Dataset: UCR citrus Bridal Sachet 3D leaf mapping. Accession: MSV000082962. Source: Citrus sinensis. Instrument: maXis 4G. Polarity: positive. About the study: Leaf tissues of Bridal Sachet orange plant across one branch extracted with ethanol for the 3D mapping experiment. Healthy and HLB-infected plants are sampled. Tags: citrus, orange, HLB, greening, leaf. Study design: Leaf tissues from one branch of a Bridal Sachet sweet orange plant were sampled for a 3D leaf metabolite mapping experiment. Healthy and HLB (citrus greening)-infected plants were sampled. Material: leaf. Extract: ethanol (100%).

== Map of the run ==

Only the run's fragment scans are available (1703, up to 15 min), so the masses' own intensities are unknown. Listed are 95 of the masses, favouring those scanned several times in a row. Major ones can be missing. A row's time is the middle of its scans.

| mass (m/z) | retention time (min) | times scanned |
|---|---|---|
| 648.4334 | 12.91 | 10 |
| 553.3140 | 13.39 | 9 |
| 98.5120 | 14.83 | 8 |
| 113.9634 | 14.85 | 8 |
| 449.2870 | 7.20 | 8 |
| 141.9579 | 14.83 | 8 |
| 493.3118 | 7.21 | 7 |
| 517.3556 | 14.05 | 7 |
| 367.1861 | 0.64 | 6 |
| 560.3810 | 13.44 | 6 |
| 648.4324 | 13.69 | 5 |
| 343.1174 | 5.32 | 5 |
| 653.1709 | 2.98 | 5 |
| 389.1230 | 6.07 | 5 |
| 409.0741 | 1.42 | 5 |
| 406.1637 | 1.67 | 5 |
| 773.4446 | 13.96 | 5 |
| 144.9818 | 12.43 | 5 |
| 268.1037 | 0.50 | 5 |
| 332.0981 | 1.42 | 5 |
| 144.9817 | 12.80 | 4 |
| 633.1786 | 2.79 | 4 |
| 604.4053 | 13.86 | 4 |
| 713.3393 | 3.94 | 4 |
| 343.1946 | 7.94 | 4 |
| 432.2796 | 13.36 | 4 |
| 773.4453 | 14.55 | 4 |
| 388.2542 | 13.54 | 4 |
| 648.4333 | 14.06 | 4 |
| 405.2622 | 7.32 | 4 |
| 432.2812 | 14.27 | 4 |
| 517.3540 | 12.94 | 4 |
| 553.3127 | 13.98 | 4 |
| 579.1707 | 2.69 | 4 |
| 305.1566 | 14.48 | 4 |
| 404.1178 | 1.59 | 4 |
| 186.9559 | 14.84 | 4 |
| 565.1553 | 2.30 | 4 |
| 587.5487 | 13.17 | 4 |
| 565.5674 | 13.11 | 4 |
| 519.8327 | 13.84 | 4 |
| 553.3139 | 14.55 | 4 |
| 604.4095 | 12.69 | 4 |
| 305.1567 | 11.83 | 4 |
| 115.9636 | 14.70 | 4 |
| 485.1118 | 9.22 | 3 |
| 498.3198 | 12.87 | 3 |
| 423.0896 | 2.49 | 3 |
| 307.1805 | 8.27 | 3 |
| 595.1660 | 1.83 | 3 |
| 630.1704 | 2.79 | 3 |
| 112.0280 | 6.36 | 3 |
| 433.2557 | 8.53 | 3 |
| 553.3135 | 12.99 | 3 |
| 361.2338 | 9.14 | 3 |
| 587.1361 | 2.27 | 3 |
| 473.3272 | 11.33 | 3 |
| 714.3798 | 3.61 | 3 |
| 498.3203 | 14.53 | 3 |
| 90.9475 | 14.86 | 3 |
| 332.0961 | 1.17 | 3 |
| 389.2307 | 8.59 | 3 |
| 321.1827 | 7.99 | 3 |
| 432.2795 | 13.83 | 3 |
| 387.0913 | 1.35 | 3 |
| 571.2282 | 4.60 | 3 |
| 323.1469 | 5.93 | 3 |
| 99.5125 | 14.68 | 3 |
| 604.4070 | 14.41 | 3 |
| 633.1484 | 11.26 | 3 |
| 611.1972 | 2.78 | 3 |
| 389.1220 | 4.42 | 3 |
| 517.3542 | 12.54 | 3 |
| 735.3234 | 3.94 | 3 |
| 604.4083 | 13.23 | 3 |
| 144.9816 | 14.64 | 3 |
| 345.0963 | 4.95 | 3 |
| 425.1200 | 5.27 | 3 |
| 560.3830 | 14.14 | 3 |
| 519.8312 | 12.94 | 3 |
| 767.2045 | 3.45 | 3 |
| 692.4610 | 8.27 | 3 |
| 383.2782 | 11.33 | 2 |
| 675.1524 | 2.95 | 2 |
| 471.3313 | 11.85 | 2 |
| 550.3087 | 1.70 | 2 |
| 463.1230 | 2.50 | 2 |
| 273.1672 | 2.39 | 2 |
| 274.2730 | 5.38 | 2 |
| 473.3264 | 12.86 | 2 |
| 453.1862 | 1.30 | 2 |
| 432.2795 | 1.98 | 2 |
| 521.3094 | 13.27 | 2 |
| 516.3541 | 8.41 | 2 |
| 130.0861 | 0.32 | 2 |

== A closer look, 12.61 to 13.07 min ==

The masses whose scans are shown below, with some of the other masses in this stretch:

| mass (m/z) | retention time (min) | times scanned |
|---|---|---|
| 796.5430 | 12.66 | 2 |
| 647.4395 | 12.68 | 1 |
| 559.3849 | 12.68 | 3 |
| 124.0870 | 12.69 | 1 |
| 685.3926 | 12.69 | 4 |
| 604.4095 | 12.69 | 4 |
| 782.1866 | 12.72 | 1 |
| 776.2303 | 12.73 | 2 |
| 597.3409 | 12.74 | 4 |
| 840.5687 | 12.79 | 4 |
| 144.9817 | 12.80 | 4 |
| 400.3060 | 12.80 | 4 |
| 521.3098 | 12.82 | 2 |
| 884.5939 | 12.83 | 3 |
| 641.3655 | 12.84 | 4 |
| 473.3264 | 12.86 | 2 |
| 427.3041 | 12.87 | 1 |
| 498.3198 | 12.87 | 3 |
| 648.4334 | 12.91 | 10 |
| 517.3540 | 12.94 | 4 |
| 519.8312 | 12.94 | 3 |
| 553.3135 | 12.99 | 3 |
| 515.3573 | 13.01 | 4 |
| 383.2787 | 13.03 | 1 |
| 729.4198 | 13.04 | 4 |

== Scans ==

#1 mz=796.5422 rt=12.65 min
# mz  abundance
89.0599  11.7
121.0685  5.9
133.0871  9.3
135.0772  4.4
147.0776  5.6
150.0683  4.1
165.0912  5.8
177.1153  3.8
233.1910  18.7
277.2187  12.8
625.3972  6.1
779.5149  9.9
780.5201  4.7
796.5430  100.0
Composition C40H78NO14+; not identified further. A better scan would help confirm this. Confidence 0.95.
Annotated peaks: m/z 89.0599 C4H9O2+ | m/z 165.0912 C10H13O2+ | m/z 779.5149 C40H75O14+ loss of NH3

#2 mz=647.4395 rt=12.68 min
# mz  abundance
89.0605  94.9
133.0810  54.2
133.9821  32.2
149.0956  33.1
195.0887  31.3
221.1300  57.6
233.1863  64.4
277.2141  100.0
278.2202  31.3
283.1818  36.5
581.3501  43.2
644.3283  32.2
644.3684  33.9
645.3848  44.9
Tentative composition C34H63O11+. A better scan would help confirm this. Much of the strong signal is not assigned to this ion.

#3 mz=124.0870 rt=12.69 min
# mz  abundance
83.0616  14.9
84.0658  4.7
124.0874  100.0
Composition C6H10N3+; not identified further. A better scan would help confirm this. Confidence 0.98.
Annotated peaks: m/z 83.0616 C4H7N2+ loss of C2H3N | m/z 124.0874 C6H10N3+ precursor

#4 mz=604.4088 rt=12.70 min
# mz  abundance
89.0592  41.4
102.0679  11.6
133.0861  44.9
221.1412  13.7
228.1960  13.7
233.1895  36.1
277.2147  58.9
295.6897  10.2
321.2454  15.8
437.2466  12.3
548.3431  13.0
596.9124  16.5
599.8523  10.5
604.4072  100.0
Tentative composition C32H59O10+. What was isolated is the M+1 isotope of that ion.

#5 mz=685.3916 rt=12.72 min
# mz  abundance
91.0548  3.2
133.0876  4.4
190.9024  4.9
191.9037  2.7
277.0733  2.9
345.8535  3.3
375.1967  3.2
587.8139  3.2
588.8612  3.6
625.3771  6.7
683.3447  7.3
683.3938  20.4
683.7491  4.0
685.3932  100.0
Tentative composition C34H62KO11+. Another ion of the same compound would help confirm this.

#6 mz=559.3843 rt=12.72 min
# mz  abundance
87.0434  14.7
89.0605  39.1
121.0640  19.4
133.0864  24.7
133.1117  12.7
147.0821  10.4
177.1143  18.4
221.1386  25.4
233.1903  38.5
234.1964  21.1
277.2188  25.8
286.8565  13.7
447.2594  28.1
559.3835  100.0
Tentative composition C30H55O9+. Confidence 0.58.
Structure candidates for C30H54O9 [M+H]+, most likely first: Anapoe-X-114, CC(C)(C)CC(C)(C)c1ccc(OCCOCCOCCOCCOCCOCCOCCOCCO)cc1 (19%) | CCCCCCCCCCc1ccc(OC(O)COCCOCCOCCOCCOCCOCCO)cc1 (10%) | CCCCCCCCc1ccc(OCCOCCOCCOCCOCCOCCOCCOCCO)cc1 (7%) | CCCCCCCCc1ccccc1OCCOCCOCCOCCOCCOCCOCCOCCO (6%) | CC(C)CCCCCOCCOCCOCCOCCOCCOCCOCCOCCOc1ccccc1 (5%) | something else (53%)
Annotated peaks: m/z 87.0434 C4H7O2+ | m/z 89.0605 C4H9O2+ | m/z 121.0640 C8H9O+ | m/z 133.0864 C6H13O3+ | m/z 221.1386 C10H21O5+ | m/z 447.2594 C22H39O9+ loss of C8H16 | m/z 559.3835 C30H55O9+ precursor

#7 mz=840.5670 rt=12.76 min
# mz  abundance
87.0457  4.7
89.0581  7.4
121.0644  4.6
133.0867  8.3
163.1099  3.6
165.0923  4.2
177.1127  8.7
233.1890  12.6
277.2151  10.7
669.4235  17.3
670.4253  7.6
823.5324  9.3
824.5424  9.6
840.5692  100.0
Tentative composition C42H82NO15+. Confidence 0.60.
Structure candidates for C42H78O15 [M+NH4]+, most likely first: Triton X-100.14, CC(C)(C)CC(C)(C)c1ccc(OCCOCCOCCOCCOCCOCCOCCOCCOCCOCCOCCOCCOCCOCCO)cc1 (14%) | CCCCCCCCc1ccc(OCCOCCOCCOCCOCCOCCOCCOCCOCCOCCOCCOCCOCCOCCO)cc1 (9%) | something else (77%)
Annotated peaks: m/z 89.0581 C4H9O2+ | m/z 121.0644 C8H9O+ | m/z 133.0867 C6H13O3+ | m/z 163.1099 C11H15O+ | m/z 277.2151 C18H29O2+ | m/z 823.5324 C42H79O15+ loss of NH3 | m/z 840.5692 C42H82NO15+ precursor

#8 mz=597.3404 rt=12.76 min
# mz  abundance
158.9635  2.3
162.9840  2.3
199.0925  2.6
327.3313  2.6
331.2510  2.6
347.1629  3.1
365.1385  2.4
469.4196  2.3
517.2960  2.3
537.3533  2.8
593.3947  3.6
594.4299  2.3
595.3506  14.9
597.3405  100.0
Composition C30H54KO9+; not identified further. Another ion of the same compound would help confirm this.

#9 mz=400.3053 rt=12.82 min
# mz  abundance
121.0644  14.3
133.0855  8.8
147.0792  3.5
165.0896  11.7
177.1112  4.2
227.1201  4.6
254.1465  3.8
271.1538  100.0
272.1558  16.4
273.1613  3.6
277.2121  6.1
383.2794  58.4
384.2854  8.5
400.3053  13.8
[M+NH4]+ of C22H38O5; best candidate, uncertain: Triton X-45(n=4), CC(C)(C)CC(C)(C)c1ccc(OCCOCCOCCOCCO)cc1. Confidence 0.65.
Structure candidates for C22H38O5 [M+NH4]+, most likely first: Triton X-45(n=4), CC(C)(C)CC(C)(C)c1ccc(OCCOCCOCCOCCO)cc1 (65%) | CCCCCC(C)(C)c1ccc(OCCOCCOCCOCCO)cc1 (3%) | something else (32%)
Annotated peaks: m/z 121.0644 C8H9O+ | m/z 165.0896 C10H13O2+ | m/z 271.1538 C14H23O5+ loss of C8H19N | m/z 383.2794 C22H39O5+ loss of NH3 | m/z 400.3053 C22H42NO5+ precursor

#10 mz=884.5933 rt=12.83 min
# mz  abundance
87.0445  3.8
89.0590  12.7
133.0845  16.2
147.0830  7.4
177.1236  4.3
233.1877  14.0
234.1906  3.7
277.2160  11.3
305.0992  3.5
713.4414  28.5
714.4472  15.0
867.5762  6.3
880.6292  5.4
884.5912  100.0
By mass alone: 89.0590 C4H9O2+, 87.0445 C4H7O2+. Possible markers: 89.0590 (polyethylene glycol unit).

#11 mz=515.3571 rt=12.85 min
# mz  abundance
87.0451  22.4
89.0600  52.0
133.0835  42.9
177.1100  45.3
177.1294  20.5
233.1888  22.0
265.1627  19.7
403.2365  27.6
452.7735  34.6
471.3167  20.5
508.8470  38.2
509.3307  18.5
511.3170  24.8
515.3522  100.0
Tentative composition C28H51O8+. A better scan would help confirm this. Much of the strong signal is not assigned to this ion.

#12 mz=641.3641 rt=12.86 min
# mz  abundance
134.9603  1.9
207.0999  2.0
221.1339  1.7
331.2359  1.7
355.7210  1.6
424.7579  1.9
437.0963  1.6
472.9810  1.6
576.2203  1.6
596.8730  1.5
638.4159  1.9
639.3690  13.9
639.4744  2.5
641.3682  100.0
Composition C32H58KO10+; not identified further. Another ion of the same compound would help confirm this.

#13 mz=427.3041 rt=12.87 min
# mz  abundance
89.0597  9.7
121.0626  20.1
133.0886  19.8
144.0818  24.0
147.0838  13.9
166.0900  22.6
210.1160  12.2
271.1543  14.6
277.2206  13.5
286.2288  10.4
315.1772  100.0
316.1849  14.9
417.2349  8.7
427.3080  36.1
Tentative composition C24H43O6+. Another ion of the same compound would help confirm this.

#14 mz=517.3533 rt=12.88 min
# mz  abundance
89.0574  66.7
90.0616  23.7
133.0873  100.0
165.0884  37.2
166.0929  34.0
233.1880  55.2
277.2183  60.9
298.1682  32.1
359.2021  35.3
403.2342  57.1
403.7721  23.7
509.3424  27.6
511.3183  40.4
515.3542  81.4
Tentative composition C31H49O6+. A better scan would help confirm this. Much of the strong signal is not assigned to this ion.

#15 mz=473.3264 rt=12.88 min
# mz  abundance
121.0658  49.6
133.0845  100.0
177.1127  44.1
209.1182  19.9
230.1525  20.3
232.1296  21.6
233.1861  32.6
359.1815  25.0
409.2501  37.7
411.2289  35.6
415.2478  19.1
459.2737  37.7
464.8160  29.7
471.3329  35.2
Tentative composition C26H47O7+. What was isolated is the M+2 isotope of that ion.

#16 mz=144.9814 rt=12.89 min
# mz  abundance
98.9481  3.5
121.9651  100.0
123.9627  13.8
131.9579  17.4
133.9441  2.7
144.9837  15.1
Likely inorganic or metal-containing ion. Confidence 0.80.

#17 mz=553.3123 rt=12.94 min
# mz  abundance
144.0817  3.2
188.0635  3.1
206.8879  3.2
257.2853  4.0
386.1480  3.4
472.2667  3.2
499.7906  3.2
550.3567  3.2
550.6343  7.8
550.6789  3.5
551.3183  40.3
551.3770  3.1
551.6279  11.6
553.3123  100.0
Tentative composition C28H50KO8+. Another ion of the same compound would help confirm this.

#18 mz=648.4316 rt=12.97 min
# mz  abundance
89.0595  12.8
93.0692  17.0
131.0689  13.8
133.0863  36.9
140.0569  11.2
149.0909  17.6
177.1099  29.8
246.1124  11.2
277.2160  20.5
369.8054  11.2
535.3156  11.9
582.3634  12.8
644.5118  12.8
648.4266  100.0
Tentative composition C33H62NO11+. This spectrum alone may not be enough to confirm it. Confidence 0.75.
Annotated peaks: m/z 89.0595 C4H9O2+ | m/z 93.0692 C7H9+ | m/z 131.0689 C6H11O3+ | m/z 133.0863 C6H13O3+ | m/z 246.1124 C14H16NO3+ | m/z 277.2160 C18H29O2+ | m/z 582.3634 C31H52NO9+ | m/z 648.4266 C33H62NO11+ precursor

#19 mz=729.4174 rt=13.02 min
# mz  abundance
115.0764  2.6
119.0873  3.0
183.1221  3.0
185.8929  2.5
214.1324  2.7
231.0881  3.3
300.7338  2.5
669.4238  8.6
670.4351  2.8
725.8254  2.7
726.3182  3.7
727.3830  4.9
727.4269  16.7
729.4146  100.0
Tentative composition C39H62NaO11+. A better scan would help confirm this.

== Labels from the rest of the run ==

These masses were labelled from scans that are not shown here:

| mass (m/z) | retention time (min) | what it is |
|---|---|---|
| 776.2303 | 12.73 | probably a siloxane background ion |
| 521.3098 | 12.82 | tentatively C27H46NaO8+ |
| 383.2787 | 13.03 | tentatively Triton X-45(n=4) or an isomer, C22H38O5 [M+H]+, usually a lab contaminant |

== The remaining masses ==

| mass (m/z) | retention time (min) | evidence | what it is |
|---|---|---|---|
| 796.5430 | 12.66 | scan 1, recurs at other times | probably C40H78NO14+ (perhaps background, or a peak's tail) |
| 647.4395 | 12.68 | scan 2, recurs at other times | tentatively C34H63O11+ (the spectrum may be mixed) (perhaps background, or a peak's tail) |
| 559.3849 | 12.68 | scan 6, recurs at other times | tentatively C30H55O9+ (perhaps background, or a peak's tail) |
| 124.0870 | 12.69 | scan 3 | probably C6H10N3+ |
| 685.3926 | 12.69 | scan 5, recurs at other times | tentatively C34H62KO11+ (perhaps background, or a peak's tail) |
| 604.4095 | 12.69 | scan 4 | perhaps an isotope peak of C32H59O10+ |
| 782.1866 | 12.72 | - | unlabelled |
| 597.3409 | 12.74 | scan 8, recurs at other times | probably C30H54KO9+ (perhaps background, or a peak's tail) |
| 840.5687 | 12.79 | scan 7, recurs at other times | tentatively C42H82NO15+ (perhaps background, or a peak's tail) |
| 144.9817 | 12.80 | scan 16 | probably an inorganic or metal-containing ion |
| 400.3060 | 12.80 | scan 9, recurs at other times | tentatively Triton X-45(n=4), C22H38O5 [M+NH4]+, usually a lab contaminant (perhaps background, or a peak's tail) |
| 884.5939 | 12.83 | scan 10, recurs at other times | unlabelled (perhaps background, or a peak's tail) |
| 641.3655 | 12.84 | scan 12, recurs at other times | probably C32H58KO10+ (perhaps background, or a peak's tail) |
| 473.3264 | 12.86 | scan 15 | perhaps an isotope peak of C26H47O7+ |
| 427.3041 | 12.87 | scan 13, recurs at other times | tentatively C24H43O6+ (perhaps background, or a peak's tail) |
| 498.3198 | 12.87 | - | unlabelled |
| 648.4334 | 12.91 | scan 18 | tentatively C33H62NO11+ |
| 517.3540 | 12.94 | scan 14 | tentatively C31H49O6+ (the spectrum may be mixed) |
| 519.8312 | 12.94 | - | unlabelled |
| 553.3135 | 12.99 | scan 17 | tentatively C28H50KO8+ |
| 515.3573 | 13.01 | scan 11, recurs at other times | tentatively C28H51O8+ (the spectrum may be mixed) (perhaps background, or a peak's tail) |
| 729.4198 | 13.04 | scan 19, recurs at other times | tentatively C39H62NaO11+ (perhaps background, or a peak's tail) |